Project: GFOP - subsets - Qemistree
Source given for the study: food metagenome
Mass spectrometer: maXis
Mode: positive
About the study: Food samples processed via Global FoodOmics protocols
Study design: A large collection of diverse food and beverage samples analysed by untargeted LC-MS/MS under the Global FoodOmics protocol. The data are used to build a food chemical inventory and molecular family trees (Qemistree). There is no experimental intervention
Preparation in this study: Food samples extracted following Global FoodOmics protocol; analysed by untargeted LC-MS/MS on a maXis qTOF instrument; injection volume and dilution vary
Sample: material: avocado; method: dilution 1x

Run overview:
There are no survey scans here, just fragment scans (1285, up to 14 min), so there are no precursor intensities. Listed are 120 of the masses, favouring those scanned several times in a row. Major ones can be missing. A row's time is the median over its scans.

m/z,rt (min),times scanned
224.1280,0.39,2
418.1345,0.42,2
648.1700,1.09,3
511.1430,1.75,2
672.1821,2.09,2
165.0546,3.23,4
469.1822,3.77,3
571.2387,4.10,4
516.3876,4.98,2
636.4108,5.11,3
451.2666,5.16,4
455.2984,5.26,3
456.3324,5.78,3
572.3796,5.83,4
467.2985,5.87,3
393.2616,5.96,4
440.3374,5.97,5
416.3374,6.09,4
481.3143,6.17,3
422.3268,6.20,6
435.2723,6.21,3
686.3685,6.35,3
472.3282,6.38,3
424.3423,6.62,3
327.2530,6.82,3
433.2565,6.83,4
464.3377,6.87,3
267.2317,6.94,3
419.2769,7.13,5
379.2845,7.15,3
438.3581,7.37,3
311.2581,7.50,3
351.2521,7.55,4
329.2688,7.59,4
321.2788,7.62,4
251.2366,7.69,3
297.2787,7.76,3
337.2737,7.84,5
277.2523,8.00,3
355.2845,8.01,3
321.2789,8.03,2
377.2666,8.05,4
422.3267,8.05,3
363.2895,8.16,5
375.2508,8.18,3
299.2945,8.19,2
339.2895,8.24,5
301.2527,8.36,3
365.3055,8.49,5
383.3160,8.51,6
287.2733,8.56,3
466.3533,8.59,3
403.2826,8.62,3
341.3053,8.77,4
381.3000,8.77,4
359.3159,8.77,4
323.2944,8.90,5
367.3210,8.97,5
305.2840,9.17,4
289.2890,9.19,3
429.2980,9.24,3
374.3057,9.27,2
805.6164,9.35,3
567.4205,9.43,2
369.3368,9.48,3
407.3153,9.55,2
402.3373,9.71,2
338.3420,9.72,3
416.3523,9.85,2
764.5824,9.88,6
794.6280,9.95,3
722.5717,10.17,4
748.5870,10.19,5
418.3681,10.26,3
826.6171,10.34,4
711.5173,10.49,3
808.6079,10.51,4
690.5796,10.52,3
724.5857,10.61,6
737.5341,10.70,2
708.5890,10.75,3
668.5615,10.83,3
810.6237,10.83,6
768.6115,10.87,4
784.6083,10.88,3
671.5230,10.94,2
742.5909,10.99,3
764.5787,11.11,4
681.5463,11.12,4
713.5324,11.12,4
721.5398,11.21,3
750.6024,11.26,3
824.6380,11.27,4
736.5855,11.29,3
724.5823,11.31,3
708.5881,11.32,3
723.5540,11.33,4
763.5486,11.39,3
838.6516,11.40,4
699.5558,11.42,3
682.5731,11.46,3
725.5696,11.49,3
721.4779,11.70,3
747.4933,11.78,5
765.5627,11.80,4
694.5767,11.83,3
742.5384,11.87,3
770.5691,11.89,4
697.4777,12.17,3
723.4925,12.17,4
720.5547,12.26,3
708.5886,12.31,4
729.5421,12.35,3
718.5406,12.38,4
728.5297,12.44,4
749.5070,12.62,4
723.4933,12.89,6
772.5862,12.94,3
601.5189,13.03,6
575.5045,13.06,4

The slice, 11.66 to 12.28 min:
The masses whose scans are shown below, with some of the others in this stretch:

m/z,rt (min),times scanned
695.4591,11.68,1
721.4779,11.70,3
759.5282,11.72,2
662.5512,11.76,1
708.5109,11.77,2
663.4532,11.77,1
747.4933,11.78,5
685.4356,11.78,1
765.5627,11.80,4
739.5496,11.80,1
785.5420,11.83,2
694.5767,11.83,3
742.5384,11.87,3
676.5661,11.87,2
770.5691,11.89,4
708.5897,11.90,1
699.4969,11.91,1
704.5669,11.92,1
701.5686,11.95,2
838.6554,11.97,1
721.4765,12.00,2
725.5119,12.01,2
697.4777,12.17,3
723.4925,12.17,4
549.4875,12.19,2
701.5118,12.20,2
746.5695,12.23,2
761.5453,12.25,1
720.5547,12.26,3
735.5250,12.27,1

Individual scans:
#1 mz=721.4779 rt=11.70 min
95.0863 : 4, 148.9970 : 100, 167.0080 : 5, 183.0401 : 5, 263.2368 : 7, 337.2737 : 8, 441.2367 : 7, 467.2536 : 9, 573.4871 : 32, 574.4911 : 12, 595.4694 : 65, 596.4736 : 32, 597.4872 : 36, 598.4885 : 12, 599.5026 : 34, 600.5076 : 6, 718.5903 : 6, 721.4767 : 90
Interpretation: C39H71NaO8P+; most likely C39H71O8P as [M+Na]+. No structure assigned.
Assigned peaks: 721.4767: precursor; 599.5026: C37H68NaO4+ loss of C2H3O4P; 597.4872: C37H66NaO4+ loss of C2H5O4P; 467.2536: C23H41NaO6P+; 441.2367: C21H39NaO6P+; 337.2737: C21H37O3+; 263.2368: C18H31O+; 167.0080: C2H9NaO5P+; 148.9970: C2H7NaO4P+; 95.0863: C7H11+

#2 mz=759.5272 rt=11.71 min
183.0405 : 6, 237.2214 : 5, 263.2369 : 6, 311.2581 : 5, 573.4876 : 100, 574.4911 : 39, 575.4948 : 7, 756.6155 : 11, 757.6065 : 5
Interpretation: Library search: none. Ranked ion formulas (unconfirmed): C40H76N2O9P+, score 0.12.

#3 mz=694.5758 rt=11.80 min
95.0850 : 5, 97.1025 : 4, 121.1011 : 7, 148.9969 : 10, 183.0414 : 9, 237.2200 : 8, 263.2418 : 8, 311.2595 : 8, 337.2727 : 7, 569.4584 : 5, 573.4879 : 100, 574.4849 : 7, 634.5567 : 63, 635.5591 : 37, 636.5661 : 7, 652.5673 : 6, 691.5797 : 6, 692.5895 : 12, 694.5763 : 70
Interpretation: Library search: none. No formula scored well. Mass differences fit C2H4O2 to 634.5567.

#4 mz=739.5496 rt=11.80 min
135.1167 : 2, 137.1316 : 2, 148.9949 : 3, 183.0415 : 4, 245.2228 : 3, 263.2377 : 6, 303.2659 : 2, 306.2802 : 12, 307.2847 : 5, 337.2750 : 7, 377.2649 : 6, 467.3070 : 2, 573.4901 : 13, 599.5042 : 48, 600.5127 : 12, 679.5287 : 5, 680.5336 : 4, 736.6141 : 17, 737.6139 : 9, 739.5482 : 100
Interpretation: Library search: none. No formula scored well. Mass differences fit C2H4O2 to 679.5287.

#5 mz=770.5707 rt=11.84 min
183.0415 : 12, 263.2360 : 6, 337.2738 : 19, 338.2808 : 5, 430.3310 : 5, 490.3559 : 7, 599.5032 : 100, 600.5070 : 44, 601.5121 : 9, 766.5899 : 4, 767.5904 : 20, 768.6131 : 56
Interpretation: Best ion formula, uncertain: C43H81NO8P+.
Assigned peaks: 599.5032: C39H67O4+; 430.3310: C27H44NO3+; 337.2738: C21H37O3+; 183.0415: C5H12O5P+

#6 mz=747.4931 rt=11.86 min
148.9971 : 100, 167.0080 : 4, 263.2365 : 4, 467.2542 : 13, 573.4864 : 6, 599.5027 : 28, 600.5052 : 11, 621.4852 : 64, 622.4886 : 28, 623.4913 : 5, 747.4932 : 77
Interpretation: Tentatively CCCCCC=CCC=CCCCCCCCC(=O)OCC(COP(=O)(O)OCC)OC(=O)CCCCCCCC=CCC=CCCCCC or a related isomer (C41H73O8P, [M+Na]+). Likely class: Glycerophospholipids.
Assigned peaks: 747.4932: precursor; 467.2542: C23H41NaO6P+; 263.2365: C18H31O+; 167.0080: C2H9NaO5P+; 148.9971: C2H7NaO4P+

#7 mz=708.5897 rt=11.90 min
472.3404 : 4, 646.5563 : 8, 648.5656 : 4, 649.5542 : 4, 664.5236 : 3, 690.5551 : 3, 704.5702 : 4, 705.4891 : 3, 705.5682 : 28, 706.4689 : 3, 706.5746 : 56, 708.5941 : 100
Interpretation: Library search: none. Ranked ion formulas (unconfirmed): C39H83NO7P+, score 0.50. Top candidate: [M+H]+ of C39H82NO7P. Under C39H83NO7P+: fragments: 649.5542 C37H78O6P+, 646.5563 C37H77NO5P+, 472.3404 C22H51NO7P+.

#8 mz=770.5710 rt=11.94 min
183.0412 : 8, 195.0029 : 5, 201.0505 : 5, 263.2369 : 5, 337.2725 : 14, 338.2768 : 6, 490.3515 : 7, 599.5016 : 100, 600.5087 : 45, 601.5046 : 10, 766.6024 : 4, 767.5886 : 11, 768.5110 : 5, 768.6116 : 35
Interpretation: Best ion formula, uncertain: C43H81NO8P+.

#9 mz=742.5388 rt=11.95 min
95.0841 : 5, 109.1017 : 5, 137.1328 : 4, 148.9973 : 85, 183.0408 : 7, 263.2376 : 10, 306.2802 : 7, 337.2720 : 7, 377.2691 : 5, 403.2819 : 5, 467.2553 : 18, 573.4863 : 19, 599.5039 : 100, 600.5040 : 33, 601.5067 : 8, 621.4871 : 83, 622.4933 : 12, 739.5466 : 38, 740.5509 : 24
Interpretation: Ion formula C41H77NO8P+; adduct and structure open.
Assigned peaks: 621.4871: C34H70O7P+ loss of C7H7NO; 599.5039: C39H67O4+; 573.4863: C37H65O4+ loss of C4H12NO4P; 377.2691: C23H37O4+; 306.2802: C20H36NO+; 263.2376: C18H31O+; 137.1328: C10H17+; 109.1017: C8H13+

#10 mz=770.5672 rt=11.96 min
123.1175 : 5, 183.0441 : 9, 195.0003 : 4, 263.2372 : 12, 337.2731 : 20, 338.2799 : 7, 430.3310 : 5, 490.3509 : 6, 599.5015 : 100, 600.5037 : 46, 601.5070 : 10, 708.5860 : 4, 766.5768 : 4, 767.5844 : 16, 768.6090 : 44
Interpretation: Best ion formula, uncertain: C43H81NO8P+.

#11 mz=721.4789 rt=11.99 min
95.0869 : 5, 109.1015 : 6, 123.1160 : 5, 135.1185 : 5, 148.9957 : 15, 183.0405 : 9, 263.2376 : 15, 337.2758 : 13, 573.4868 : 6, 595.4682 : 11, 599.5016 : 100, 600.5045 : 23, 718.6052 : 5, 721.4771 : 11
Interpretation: C39H71NaO8P+; most likely C39H71O8P as [M+Na]+. No structure assigned.
Assigned peaks: 721.4771: precursor; 599.5016: C37H68NaO4+ loss of C2H3O4P; 263.2376: C18H31O+; 109.1015: C8H13+

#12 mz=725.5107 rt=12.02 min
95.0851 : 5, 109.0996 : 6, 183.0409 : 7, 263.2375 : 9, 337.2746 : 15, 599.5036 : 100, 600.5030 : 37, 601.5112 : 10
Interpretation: C41H74O8P+; most likely C41H73O8P as [M+H]+. No structure assigned.
Assigned peaks: 599.5036: C39H67O4+ loss of C2H7O4P; 337.2746: C21H37O3+; 263.2375: C18H31O+; 95.0851: C7H11+

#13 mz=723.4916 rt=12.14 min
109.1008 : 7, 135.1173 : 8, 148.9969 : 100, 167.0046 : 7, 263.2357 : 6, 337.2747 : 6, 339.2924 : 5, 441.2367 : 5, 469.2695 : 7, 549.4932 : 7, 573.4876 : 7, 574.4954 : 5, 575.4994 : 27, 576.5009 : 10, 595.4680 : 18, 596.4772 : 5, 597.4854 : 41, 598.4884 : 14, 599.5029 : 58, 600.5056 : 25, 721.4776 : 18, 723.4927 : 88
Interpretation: Tentatively CCCCCC=CCC=CCCCCCCCC(=O)OCC(COP(=O)(O)OCC)OC(=O)CCCCCCCCCCCCCCC or a related isomer (C39H73O8P, [M+Na]+).
Assigned peaks: 723.4927: precursor; 599.5029: C37H68NaO4+ loss of C2H5O4P; 469.2695: C23H43NaO6P+; 441.2367: C21H39NaO6P+; 337.2747: C21H37O3+; 263.2357: C16H32NaO+; 148.9969: C2H7NaO4P+; 109.1008: C8H13+

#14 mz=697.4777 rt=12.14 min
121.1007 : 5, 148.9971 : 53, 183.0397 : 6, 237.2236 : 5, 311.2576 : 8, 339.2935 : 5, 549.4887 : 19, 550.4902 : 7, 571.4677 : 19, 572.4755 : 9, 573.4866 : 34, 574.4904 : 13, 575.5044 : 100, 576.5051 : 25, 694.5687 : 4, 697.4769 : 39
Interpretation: C37H71NaO8P+; most likely C37H71O8P as [M+Na]+. No structure assigned.

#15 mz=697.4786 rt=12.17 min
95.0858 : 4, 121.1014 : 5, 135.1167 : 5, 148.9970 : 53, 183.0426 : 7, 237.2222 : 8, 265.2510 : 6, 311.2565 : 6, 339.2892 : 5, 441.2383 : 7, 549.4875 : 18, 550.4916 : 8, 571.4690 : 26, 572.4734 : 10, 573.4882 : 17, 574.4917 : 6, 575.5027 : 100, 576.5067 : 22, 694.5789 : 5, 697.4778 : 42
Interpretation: C37H71NaO8P+; most likely C37H71O8P as [M+Na]+. No structure assigned. Likely class: Glycerophospholipids. A better scan would help confirm this.
Assigned peaks: 697.4778: precursor; 575.5027: C35H68NaO4+ loss of C2H3O4P; 573.4882: C35H66NaO4+ loss of C2H5O4P; 571.4690: C35H64NaO4+ loss of C2H7O4P; 441.2383: C21H39NaO6P+; 339.2892: C21H39O3+; 311.2565: C17H36NaO3+; 265.2510: C16H34NaO+; 237.2222: C16H29O+; 148.9970: C2H7NaO4P+; 95.0858: C7H11+
Candidates for C37H71O8P [M+Na]+, with the chance of each: CCCCCCC=CCCCCCCCC(=O)OC(COC(=O)CCCCCCCCCCCCCCC)COP(=O)(O)OCC, p=0.29; CCCCCCCCC=CCCCCCCCC(=O)OC(COC(=O)CCCCCCCCCCCCC)COP(=O)(O)OCC, p=0.04; other, p=0.67

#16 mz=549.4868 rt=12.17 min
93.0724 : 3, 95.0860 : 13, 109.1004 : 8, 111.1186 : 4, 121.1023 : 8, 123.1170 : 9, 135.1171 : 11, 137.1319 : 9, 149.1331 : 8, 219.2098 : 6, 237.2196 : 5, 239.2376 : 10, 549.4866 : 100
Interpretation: C35H65O4+; most likely C35H66O5 as [M+H-H2O]+. No structure assigned.
Assigned peaks: 549.4866: precursor; 239.2376: C16H31O+; 149.1331: C11H17+; 137.1319: C10H17+; 123.1170: C9H15+; 109.1004: C8H13+; 95.0860: C7H11+

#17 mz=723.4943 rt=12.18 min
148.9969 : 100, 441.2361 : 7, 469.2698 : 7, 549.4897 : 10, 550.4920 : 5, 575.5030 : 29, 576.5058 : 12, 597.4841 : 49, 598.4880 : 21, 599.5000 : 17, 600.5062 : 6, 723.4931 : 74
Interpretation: Tentatively CCCCCC=CCC=CCCCCCCCC(=O)OCC(COP(=O)(O)OCC)OC(=O)CCCCCCCCCCCCCCC or a related isomer (C39H73O8P, [M+Na]+).
Assigned peaks: 723.4931: precursor; 599.5000: C37H68NaO4+ loss of C2H5O4P; 549.4897: C35H65O4+ loss of C4H8NaO4P; 469.2698: C23H43NaO6P+; 148.9969: C2H7NaO4P+

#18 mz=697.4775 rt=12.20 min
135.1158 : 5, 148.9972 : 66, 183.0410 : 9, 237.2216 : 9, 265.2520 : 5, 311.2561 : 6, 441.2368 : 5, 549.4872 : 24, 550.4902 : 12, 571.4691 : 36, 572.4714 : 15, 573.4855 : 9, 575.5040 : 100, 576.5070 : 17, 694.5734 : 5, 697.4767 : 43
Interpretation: C37H71NaO8P+; most likely C37H71O8P as [M+Na]+. No structure assigned.
Assigned peaks: 697.4767: precursor; 575.5040: C35H68NaO4+ loss of C2H3O4P; 573.4855: C35H66NaO4+ loss of C2H5O4P; 571.4691: C35H64NaO4+ loss of C2H7O4P; 441.2368: C21H39NaO6P+; 311.2561: C17H36NaO3+; 265.2520: C18H33O+; 237.2216: C16H29O+; 148.9972: C2H7NaO4P+

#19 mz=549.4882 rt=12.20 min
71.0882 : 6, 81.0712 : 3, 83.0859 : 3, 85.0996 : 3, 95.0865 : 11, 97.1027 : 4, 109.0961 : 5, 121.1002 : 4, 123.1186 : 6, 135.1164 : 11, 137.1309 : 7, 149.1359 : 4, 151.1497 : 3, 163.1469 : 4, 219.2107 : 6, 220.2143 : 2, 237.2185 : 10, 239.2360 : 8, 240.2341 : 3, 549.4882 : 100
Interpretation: Ion formula C35H65O4+; adduct and structure open. A better scan would help confirm this.

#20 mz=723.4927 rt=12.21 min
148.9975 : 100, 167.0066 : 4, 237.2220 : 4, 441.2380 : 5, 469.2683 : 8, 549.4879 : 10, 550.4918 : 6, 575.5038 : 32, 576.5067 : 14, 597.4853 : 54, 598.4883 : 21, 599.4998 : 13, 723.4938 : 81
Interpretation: Tentatively CCCCCC=CCC=CCCCCCCCC(=O)OCC(COP(=O)(O)OCC)OC(=O)CCCCCCCCCCCCCCC or a related isomer (C39H73O8P, [M+Na]+). Likely class: Glycerophospholipids.
Assigned peaks: 723.4938: precursor; 599.4998: C37H68NaO4+ loss of C2H5O4P; 469.2683: C23H43NaO6P+; 441.2380: C21H39NaO6P+; 237.2220: C16H29O+; 148.9975: C2H7NaO4P+

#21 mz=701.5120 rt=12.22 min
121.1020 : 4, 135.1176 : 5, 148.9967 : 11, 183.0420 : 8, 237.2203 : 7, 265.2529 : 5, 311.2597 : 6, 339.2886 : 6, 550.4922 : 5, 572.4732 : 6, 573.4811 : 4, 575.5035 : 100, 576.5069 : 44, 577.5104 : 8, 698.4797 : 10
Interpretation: Elutes with scan 13, and together they fit one molecule, C39H73O8P, as [M+Na]+ there and [M+H]+ here. The ion is then C39H74O8P+.
Assigned peaks: 575.5035: C37H67O4+ loss of C2H7O4P; 339.2886: C21H39O3+; 311.2597: C19H35O3+; 265.2529: C18H33O+; 183.0420: C5H12O5P+

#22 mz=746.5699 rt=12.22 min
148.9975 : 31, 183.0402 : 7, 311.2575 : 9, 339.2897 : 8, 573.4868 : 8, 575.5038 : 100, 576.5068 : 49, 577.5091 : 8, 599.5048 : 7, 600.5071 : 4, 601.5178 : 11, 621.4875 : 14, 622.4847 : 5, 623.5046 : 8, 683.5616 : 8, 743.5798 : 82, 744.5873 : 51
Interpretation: Best ion formula, uncertain: C41H81NO8P+.

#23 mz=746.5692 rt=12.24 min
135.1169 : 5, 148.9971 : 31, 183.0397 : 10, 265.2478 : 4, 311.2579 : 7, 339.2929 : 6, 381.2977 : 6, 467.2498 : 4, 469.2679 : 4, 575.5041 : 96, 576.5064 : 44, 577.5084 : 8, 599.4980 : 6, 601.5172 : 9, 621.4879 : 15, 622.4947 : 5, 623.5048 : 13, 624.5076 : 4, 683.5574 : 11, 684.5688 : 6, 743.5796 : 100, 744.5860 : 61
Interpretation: Best ion formula, uncertain: C41H81NO8P+.

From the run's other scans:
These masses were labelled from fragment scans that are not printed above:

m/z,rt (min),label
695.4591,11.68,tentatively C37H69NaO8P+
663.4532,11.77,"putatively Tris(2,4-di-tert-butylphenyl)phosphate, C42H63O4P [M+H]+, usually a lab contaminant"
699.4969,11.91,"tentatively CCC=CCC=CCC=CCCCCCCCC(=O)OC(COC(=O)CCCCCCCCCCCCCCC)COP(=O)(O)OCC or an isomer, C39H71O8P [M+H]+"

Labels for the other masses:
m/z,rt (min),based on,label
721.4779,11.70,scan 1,probably C39H71O8P [M+Na]+
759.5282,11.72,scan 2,not assigned
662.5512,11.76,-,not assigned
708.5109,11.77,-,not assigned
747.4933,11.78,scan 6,"tentatively CCCCCC=CCC=CCCCCCCCC(=O)OCC(COP(=O)(O)OCC)OC(=O)CCCCCCCC=CCC=CCCCCC or an isomer, C41H73O8P [M+Na]+"
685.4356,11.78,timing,"probably [M+Na]+ of the molecule that gives 663.4532 (putatively Tris(2,4-di-tert-butylphenyl)phosphate), usually a lab contaminant"
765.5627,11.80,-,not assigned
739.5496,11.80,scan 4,not assigned
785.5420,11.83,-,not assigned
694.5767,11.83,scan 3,not assigned
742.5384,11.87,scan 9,C41H77NO8P+
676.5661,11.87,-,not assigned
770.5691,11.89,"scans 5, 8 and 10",tentatively C43H81NO8P+
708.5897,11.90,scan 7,not assigned
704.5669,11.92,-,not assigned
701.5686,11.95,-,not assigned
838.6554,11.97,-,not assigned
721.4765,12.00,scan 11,probably C39H71O8P [M+Na]+
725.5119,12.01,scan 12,probably C41H73O8P [M+H]+
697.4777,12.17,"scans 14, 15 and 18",probably C37H71O8P [M+Na]+
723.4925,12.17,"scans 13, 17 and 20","tentatively CCCCCC=CCC=CCCCCCCCC(=O)OCC(COP(=O)(O)OCC)OC(=O)CCCCCCCCCCCCCCC or an isomer, C39H73O8P [M+Na]+"
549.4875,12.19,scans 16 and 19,probably C35H66O5 [M+H-H2O]+
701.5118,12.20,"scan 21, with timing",probably [M+H]+ of the molecule that gives 723.4925 (C39H73O8P)
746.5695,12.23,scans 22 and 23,tentatively C41H81NO8P+
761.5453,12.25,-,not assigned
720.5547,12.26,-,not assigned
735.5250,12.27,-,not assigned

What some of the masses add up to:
- At 11.77 min, 2 masses probably come from one molecule, putatively Tris(2,4-di-tert-butylphenyl)phosphate (C42H63O4P), usually a lab contaminant: 663.4532 [M+H]+ and 685.4356 [M+Na]+.
- At 12.17 min, 2 masses probably come from one molecule, tentatively CCCCCC=CCC=CCCCCCCCC(=O)OCC(COP(=O)(O)OCC)OC(=O)CCCCCCCCCCCCCCC or an isomer (C39H73O8P): 723.4925 [M+Na]+ and 701.5118 [M+H]+.